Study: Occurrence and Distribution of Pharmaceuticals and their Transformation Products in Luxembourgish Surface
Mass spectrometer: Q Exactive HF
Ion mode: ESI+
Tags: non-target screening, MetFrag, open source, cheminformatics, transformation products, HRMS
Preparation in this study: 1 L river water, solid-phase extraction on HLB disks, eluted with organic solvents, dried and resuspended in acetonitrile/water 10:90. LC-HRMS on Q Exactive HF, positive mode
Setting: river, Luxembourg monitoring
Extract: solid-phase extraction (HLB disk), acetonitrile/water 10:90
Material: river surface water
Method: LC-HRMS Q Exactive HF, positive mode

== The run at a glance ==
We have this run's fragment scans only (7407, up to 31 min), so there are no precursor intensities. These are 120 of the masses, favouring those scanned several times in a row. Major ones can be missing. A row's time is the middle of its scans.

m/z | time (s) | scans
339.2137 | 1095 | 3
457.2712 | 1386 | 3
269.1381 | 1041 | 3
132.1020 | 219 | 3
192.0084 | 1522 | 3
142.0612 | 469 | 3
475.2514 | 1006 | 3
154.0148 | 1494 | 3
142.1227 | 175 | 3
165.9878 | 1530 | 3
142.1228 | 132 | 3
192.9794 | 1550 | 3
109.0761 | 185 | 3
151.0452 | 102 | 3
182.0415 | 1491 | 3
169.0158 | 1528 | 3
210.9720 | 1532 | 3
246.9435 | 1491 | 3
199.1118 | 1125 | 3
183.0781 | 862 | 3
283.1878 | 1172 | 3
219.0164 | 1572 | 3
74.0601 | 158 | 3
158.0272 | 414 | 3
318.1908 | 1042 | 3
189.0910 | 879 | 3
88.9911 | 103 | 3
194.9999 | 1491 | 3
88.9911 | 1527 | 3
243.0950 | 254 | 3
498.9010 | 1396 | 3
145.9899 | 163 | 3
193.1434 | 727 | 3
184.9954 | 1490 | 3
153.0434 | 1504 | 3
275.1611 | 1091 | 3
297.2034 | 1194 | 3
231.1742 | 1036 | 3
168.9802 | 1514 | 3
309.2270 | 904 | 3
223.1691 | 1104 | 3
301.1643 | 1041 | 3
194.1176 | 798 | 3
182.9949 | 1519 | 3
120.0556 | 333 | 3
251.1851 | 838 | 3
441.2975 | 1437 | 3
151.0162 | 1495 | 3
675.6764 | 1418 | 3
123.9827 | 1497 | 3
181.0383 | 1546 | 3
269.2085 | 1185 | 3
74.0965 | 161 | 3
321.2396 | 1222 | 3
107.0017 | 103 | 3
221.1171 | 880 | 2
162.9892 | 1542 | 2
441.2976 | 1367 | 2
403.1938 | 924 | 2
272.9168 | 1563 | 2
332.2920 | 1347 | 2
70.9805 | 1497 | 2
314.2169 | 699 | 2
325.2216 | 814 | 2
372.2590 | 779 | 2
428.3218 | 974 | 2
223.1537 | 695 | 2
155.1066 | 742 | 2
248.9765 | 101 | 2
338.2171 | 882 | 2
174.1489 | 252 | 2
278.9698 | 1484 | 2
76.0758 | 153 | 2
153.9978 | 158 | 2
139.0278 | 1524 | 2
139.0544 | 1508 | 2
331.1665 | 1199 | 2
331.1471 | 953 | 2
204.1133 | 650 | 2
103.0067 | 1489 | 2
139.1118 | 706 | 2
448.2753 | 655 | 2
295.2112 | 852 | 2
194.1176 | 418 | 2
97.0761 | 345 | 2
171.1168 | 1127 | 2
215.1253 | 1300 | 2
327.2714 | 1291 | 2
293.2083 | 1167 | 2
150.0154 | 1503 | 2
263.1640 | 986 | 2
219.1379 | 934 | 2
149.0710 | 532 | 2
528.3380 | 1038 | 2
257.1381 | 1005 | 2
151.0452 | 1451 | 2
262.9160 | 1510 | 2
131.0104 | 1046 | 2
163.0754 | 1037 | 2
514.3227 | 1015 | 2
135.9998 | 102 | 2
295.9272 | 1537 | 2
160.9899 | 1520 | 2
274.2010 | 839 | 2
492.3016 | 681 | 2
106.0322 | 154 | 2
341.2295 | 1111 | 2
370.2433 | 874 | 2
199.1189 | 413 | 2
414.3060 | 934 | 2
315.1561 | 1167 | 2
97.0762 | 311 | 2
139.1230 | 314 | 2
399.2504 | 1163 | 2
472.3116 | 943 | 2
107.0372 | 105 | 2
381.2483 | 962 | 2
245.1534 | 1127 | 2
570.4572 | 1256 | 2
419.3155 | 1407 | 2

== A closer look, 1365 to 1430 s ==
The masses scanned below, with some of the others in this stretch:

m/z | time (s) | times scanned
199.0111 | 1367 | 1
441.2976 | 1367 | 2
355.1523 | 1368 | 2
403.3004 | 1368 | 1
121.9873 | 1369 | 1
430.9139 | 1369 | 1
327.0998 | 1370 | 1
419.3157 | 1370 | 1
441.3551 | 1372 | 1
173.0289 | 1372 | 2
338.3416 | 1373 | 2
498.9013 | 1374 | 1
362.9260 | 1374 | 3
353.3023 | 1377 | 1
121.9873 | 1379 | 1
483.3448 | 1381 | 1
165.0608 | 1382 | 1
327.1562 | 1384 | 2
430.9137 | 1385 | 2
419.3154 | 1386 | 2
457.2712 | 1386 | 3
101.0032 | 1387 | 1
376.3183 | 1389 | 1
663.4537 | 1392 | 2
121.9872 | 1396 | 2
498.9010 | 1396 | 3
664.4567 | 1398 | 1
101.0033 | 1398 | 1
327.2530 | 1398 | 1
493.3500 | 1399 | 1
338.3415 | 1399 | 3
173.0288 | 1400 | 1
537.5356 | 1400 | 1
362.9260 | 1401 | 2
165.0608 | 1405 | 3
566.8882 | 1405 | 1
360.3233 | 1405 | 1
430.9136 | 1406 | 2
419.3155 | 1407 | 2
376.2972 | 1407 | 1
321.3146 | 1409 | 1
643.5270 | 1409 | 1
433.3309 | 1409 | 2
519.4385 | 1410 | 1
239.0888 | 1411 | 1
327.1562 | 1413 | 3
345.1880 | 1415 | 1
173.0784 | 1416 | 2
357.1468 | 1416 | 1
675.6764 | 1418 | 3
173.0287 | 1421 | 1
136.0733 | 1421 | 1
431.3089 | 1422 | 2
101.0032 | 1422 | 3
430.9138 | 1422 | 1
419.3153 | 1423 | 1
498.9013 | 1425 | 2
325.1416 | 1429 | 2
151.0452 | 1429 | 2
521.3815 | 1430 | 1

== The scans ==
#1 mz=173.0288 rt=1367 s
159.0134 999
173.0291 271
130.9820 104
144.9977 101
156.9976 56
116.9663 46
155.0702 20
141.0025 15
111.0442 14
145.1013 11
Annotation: Neutral losses: C2H4 to 144.9977, C3H6 to 130.9820.

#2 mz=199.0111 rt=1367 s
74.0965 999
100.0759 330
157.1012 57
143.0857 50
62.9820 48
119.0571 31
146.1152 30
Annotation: Likely inorganic or metal-containing ion. This scan alone may not settle the call.

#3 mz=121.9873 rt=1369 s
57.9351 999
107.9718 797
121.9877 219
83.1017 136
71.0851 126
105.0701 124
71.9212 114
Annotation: Likely inorganic or metal-containing ion. This scan alone may not settle the call.

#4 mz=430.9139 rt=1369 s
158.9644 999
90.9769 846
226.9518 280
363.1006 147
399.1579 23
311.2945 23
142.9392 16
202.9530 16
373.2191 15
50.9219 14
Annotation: Likely salt cluster ion.

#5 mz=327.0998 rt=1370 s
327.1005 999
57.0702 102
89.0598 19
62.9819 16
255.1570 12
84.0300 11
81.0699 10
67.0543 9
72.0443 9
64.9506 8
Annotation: Fragments with one fitting formula: 89.0598 C4H9O2+, 81.0699 C6H9+, 72.0443 C3H6NO+, 67.0543 C5H7+, 57.0702 C4H9+.

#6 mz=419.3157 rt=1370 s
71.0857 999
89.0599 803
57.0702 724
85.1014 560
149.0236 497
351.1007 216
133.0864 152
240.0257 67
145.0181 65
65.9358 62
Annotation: Likely formula C26H42O4 ([M+H]+, ion C26H43O4+). Class: Benzene and substituted derivatives.
Fragment ions: 57.0702 C4H9+ | 71.0857 C5H11+ | 85.1014 C6H13+ | 149.0236 C8H5O3+

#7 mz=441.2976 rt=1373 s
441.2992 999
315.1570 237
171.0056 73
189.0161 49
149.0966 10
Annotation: Comes out with scan 6, and the two masses fit one molecule, C26H42O4, as [M+H]+ there and [M+Na]+ here. [M+Na]+ of C26H42O4; a weak lead is Diisononyl phthalate, CC(C)CCCCCCOC(=O)c1ccccc1C(=O)OCCCCCCC(C)C or something close to it. Class: Benzene and substituted derivatives.
Fragment ions: 149.0966 C10H13O+ | 189.0161 C8H6NaO4+ | 315.1570 C17H24NaO4+ (loss of C9H18) | 441.2992 C26H42NaO4+ precursor

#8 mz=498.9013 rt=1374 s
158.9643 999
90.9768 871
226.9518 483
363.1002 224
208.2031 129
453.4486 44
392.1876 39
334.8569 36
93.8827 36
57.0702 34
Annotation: Likely salt cluster ion.

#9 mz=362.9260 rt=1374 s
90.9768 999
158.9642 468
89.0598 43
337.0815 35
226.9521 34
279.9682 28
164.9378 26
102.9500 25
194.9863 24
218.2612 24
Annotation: Likely salt cluster ion.

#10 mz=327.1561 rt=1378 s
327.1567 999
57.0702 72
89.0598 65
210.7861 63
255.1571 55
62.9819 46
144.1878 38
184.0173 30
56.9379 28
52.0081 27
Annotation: Tentative composition C18H24NaO4+. This scan alone may not settle the call.

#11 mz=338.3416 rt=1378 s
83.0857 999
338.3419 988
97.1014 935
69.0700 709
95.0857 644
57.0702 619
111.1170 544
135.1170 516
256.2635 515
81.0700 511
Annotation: Likely formula C22H43NO ([M+H]+, ion C22H44NO+). Class: Fatty Acyls.
Fragment ions: 57.0702 C4H9+ | 69.0700 C5H9+ | 81.0700 C6H9+ | 83.0857 C6H11+ | 95.0857 C7H11+ | 97.1014 C7H13+ | 111.1170 C8H15+ | 135.1170 C10H15+ | 256.2635 C16H34NO+ (loss of C6H10) | 338.3419 C22H44NO+ precursor

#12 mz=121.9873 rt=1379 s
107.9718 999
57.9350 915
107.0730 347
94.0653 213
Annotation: Likely inorganic or metal-containing ion.

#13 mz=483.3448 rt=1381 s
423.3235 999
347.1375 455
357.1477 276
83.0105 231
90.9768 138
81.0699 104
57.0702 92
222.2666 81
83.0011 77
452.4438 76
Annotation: Neutral losses: C2H4O2 to 423.3235. Fragments with one fitting formula: 81.0699 C6H9+, 57.0702 C4H9+.

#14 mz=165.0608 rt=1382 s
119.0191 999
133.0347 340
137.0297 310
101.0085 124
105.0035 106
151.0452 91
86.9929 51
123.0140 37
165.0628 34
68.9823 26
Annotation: Probably not a sample metabolite as such: magnesium adduct ion, MgC4H13O5+.

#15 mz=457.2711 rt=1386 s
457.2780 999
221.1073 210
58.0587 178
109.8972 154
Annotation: Ion formula C26H42KO4+; adduct and structure open. This ion alone may not settle the call.

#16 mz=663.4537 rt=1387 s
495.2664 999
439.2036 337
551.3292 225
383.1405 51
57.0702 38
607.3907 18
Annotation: [M+H]+ of Tris(2,4-di-tert-butylphenyl)phosphate (C42H63O4P); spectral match. CC(C)(C)c1ccc(OP(=O)(Oc2ccc(C(C)(C)C)cc2C(C)(C)C)Oc2ccc(C(C)(C)C)cc2C(C)(C)C)c(C(C)(C)C)c1. (Organic acids and derivatives > Organic phosphoric acids and derivatives).
Fragment ions: 383.1405 C22H24O4P+ | 439.2036 C26H32O4P+ | 495.2664 C30H40O4P+ (loss of C12H24) | 551.3292 C34H48O4P+ (loss of C8H16) | 607.3907 C38H56O4P+ (loss of C4H8)

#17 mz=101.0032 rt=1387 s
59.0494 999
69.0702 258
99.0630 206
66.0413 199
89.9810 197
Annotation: Ion formula C2H6NaOS+; adduct and structure open. This ion alone may not settle the call.

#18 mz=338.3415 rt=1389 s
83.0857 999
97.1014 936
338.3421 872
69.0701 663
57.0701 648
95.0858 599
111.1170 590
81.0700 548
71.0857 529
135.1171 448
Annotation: Likely formula C22H43NO ([M+H]+, ion C22H44NO+). Class: Fatty Acyls.
Fragment ions: 57.0701 C4H9+ | 69.0701 C5H9+ | 71.0857 C5H11+ | 81.0700 C6H9+ | 83.0857 C6H11+ | 95.0858 C7H11+ | 97.1014 C7H13+ | 111.1170 C8H15+ | 135.1171 C10H15+ | 338.3421 C22H44NO+ precursor

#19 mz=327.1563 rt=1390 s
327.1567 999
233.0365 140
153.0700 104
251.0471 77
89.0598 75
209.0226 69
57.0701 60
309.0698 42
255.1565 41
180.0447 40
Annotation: Tentative composition C18H24NaO4+. This scan alone may not settle the call.

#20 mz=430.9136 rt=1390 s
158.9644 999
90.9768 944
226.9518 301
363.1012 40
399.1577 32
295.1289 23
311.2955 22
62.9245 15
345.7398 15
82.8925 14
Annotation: Likely salt cluster ion.

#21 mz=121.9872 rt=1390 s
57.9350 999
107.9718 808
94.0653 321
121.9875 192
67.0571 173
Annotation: Likely inorganic or metal-containing ion.

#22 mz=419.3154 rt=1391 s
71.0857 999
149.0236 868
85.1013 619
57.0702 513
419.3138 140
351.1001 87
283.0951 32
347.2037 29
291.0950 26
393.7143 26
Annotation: Candidate ion formulas, none certain: C26H43O4+ 0.76. If right, neutral C26H42O4, [M+H]+. Under C26H43O4+: assigned product ions: 149.0236 C8H5O3+, 85.1013 C6H13+, 71.0857 C5H11+, 57.0702 C4H9+. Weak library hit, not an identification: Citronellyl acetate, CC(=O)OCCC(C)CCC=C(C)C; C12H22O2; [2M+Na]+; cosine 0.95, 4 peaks.

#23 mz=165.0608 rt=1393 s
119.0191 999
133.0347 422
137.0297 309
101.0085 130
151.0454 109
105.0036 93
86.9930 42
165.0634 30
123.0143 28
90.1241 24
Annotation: Probably not a sample metabolite as such: magnesium adduct ion, MgC4H13O5+.

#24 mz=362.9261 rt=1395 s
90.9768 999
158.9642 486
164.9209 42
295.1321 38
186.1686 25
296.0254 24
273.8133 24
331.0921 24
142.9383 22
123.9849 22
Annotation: Likely salt cluster ion.

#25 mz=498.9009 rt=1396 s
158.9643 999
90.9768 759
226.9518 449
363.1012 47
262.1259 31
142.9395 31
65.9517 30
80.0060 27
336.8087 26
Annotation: Likely salt cluster ion.

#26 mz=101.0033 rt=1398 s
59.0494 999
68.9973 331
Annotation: Ion formula C2H6NaOS+; adduct and structure open. This ion alone may not settle the call.

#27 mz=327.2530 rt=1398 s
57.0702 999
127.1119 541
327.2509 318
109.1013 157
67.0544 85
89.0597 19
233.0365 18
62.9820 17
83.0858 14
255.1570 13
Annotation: Ion formula C19H35O4+; adduct and structure open.
Fragment ions: 57.0702 C4H9+ | 67.0544 C5H7+ | 109.1013 C8H13+ | 127.1119 C8H15O+ | 327.2509 C19H35O4+ precursor

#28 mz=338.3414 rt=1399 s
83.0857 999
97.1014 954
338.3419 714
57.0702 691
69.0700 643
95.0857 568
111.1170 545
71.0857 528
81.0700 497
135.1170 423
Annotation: Likely formula C22H43NO ([M+H]+, ion C22H44NO+). Class: Fatty Acyls.
Fragment ions: 57.0702 C4H9+ | 69.0700 C5H9+ | 71.0857 C5H11+ | 81.0700 C6H9+ | 83.0857 C6H11+ | 95.0857 C7H11+ | 97.1014 C7H13+ | 111.1170 C8H15+ | 135.1170 C10H15+ | 338.3419 C22H44NO+ precursor

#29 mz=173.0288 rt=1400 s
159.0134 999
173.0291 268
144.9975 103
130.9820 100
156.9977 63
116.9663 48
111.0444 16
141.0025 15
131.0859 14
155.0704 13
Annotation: Neutral losses: C2H4 to 144.9975, C3H6 to 130.9820.

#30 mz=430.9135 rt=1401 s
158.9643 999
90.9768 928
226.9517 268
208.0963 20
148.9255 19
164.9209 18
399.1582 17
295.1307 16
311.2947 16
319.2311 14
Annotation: Likely salt cluster ion.

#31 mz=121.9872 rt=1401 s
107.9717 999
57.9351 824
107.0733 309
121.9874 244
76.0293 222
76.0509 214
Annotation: Likely inorganic or metal-containing ion. This scan alone may not settle the call.

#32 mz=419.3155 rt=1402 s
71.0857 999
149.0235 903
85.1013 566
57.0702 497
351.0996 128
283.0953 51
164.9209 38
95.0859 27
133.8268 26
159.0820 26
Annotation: Candidate ion formulas, none certain: C26H43O4+ 0.77. If right, neutral C26H42O4, [M+H]+. Under C26H43O4+: fragments: 149.0235 C8H5O3+, 85.1013 C6H13+, 71.0857 C5H11+, 57.0702 C4H9+. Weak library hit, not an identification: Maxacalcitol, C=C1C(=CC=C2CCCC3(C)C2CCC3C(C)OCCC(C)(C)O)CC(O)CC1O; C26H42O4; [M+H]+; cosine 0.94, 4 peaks.

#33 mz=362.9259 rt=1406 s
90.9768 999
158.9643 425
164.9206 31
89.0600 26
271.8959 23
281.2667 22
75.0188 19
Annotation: Likely salt cluster ion.

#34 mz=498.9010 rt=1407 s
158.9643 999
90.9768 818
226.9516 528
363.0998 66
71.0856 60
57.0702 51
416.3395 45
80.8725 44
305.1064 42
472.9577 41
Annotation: Likely salt cluster ion.

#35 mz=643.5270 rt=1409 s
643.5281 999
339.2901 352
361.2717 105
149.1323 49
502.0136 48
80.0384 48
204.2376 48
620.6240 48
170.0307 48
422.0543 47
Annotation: Tentative composition C39H72NaO5+.

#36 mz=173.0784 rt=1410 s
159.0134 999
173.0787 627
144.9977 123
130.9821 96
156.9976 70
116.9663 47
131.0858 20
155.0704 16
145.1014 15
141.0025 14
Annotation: Tentative composition C6H14NaO4+. This ion alone may not settle the call. Some main peaks are unassigned, so the spectrum may be mixed.

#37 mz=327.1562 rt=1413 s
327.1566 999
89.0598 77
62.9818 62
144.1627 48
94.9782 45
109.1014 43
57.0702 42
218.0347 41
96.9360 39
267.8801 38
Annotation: Tentative composition C18H24NaO4+.

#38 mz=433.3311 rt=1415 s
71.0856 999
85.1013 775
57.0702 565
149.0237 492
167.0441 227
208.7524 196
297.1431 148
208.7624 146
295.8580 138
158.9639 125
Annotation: Likely formula C27H44O4 ([M+H]+, ion C27H45O4+). Class: Benzene and substituted derivatives. This scan alone may not settle the call.
Fragment ions: 57.0702 C4H9+ | 71.0856 C5H11+ | 85.1013 C6H13+ | 149.0237 C8H5O3+
Possible structures for C27H44O4 [M+H]+ (probability): CC(C)CCCCCCCOC(=O)c1ccccc1C(=O)OCCCCCCC(C)C (12%) | 2-O-decyl 1-O-nonyl benzene-1,2-dicarboxylate, CCCCCCCCCCOC(=O)c1ccccc1C(=O)OCCCCCCCCC (8%) | something else (80%)

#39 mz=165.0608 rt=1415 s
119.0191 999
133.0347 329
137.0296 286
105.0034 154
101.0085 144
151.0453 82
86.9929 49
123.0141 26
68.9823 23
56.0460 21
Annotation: Probably not a sample metabolite as such: magnesium adduct ion, MgC4H13O5+.

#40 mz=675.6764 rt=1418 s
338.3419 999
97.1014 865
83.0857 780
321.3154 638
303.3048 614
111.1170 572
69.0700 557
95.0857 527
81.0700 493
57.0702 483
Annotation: Ion formula C44H87N2O2+; adduct and structure open. Class: Fatty Acyls.
Fragment ions: 57.0702 C4H9+ | 69.0700 C5H9+ | 81.0700 C6H9+ | 83.0857 C6H11+ | 95.0857 C7H11+ | 97.1014 C7H13+ | 111.1170 C8H15+ | 303.3048 C22H39+ | 321.3154 C22H41O+ | 338.3419 C22H44NO+

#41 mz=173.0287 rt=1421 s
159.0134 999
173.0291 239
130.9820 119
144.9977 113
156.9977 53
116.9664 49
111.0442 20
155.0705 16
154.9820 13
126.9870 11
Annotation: Neutral losses: C2H4 to 144.9977, C3H6 to 130.9820.

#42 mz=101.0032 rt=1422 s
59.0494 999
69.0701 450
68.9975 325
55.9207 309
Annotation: Ion formula C2H6NaOS+; adduct and structure open. This ion alone may not settle the call.

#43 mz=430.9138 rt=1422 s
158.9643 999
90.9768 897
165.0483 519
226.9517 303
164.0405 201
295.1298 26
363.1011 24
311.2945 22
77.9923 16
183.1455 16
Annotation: Likely salt cluster ion.

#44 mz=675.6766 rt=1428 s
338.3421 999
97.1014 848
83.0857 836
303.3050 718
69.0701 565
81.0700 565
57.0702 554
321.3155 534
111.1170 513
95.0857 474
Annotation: Ion formula C44H87N2O2+; adduct and structure open. Class: Fatty Acyls.
Fragment ions: 57.0702 C4H9+ | 69.0701 C5H9+ | 81.0700 C6H9+ | 83.0857 C6H11+ | 95.0857 C7H11+ | 97.1014 C7H13+ | 111.1170 C8H15+ | 303.3050 C22H39+ | 321.3155 C22H41O+ | 338.3421 C22H44NO+

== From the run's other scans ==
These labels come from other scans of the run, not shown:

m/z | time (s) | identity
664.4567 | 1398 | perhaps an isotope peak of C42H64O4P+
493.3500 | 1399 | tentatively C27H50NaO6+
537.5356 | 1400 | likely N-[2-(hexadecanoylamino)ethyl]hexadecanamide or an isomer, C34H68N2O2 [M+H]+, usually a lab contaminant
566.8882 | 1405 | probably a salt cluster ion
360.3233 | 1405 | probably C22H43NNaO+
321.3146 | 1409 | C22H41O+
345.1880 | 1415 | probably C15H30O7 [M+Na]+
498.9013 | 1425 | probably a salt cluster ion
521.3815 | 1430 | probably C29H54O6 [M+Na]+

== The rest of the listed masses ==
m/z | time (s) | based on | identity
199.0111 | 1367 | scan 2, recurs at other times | probably an inorganic or metal-containing ion (perhaps background, or a peak's tail)
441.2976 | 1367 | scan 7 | tentatively Diisononyl phthalate or an isomer, C26H42O4 [M+Na]+, usually a lab contaminant
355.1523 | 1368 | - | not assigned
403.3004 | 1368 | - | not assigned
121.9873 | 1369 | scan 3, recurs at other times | probably an inorganic or metal-containing ion (perhaps background, or a peak's tail)
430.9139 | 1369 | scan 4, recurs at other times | probably a salt cluster ion (perhaps background, or a peak's tail)
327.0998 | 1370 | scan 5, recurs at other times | not assigned (perhaps background, or a peak's tail)
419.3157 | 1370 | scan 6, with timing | probably [M+H]+ of the molecule that gives 441.2976 (tentatively Diisononyl phthalate or an isomer), usually a lab contaminant
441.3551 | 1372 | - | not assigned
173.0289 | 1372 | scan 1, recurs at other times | not assigned (perhaps background, or a peak's tail)
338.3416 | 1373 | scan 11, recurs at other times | probably C22H43NO [M+H]+ (perhaps background, or a peak's tail)
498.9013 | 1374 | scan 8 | probably a salt cluster ion
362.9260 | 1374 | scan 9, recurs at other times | probably a salt cluster ion (perhaps background, or a peak's tail)
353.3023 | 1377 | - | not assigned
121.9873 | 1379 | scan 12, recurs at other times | probably an inorganic or metal-containing ion (perhaps background, or a peak's tail)
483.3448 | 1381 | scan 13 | not assigned
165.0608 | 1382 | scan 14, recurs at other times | probably a magnesium adduct ion (perhaps background, or a peak's tail)
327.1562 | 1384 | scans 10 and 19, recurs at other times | tentatively C18H24NaO4+ (perhaps background, or a peak's tail)
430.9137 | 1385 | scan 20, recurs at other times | probably a salt cluster ion (perhaps background, or a peak's tail)
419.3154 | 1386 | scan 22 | not assigned
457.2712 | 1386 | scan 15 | probably C26H42KO4+
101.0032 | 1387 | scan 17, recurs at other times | probably C2H6NaOS+ (perhaps background, or a peak's tail)
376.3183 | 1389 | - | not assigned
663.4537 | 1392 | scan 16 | putatively Tris(2,4-di-tert-butylphenyl)phosphate, C42H63O4P [M+H]+, usually a lab contaminant
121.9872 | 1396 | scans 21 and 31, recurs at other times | probably an inorganic or metal-containing ion (perhaps background, or a peak's tail)
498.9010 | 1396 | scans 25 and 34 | probably a salt cluster ion
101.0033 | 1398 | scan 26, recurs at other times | probably C2H6NaOS+ (perhaps background, or a peak's tail)
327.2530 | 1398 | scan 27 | C19H35O4+
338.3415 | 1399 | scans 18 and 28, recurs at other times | probably C22H43NO [M+H]+ (perhaps background, or a peak's tail)
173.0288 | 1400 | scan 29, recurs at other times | not assigned (perhaps background, or a peak's tail)
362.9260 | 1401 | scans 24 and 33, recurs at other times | probably a salt cluster ion (perhaps background, or a peak's tail)
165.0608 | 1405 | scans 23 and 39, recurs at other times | probably a magnesium adduct ion (perhaps background, or a peak's tail)
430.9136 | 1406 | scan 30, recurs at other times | probably a salt cluster ion (perhaps background, or a peak's tail)
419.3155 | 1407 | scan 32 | not assigned
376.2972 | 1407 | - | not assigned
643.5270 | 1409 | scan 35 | tentatively C39H72NaO5+
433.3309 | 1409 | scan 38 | probably C27H44O4 [M+H]+
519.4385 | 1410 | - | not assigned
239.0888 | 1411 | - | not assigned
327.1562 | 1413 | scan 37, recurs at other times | tentatively C18H24NaO4+ (perhaps background, or a peak's tail)
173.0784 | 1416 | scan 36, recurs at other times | tentatively C6H14NaO4+ (the spectrum may be mixed) (perhaps background, or a peak's tail)
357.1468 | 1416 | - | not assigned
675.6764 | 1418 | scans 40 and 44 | C44H87N2O2+
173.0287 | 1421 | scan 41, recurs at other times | not assigned (perhaps background, or a peak's tail)
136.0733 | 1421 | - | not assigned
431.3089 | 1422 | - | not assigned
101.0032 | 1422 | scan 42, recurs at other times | probably C2H6NaOS+ (perhaps background, or a peak's tail)
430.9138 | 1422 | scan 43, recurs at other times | probably a salt cluster ion (perhaps background, or a peak's tail)
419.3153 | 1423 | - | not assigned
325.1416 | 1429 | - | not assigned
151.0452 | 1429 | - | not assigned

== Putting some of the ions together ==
- At 1367 s, 2 masses probably come from one molecule, tentatively Diisononyl phthalate or an isomer (C26H42O4), usually a lab contaminant: 441.2976 [M+Na]+ and 419.3157 [M+H]+.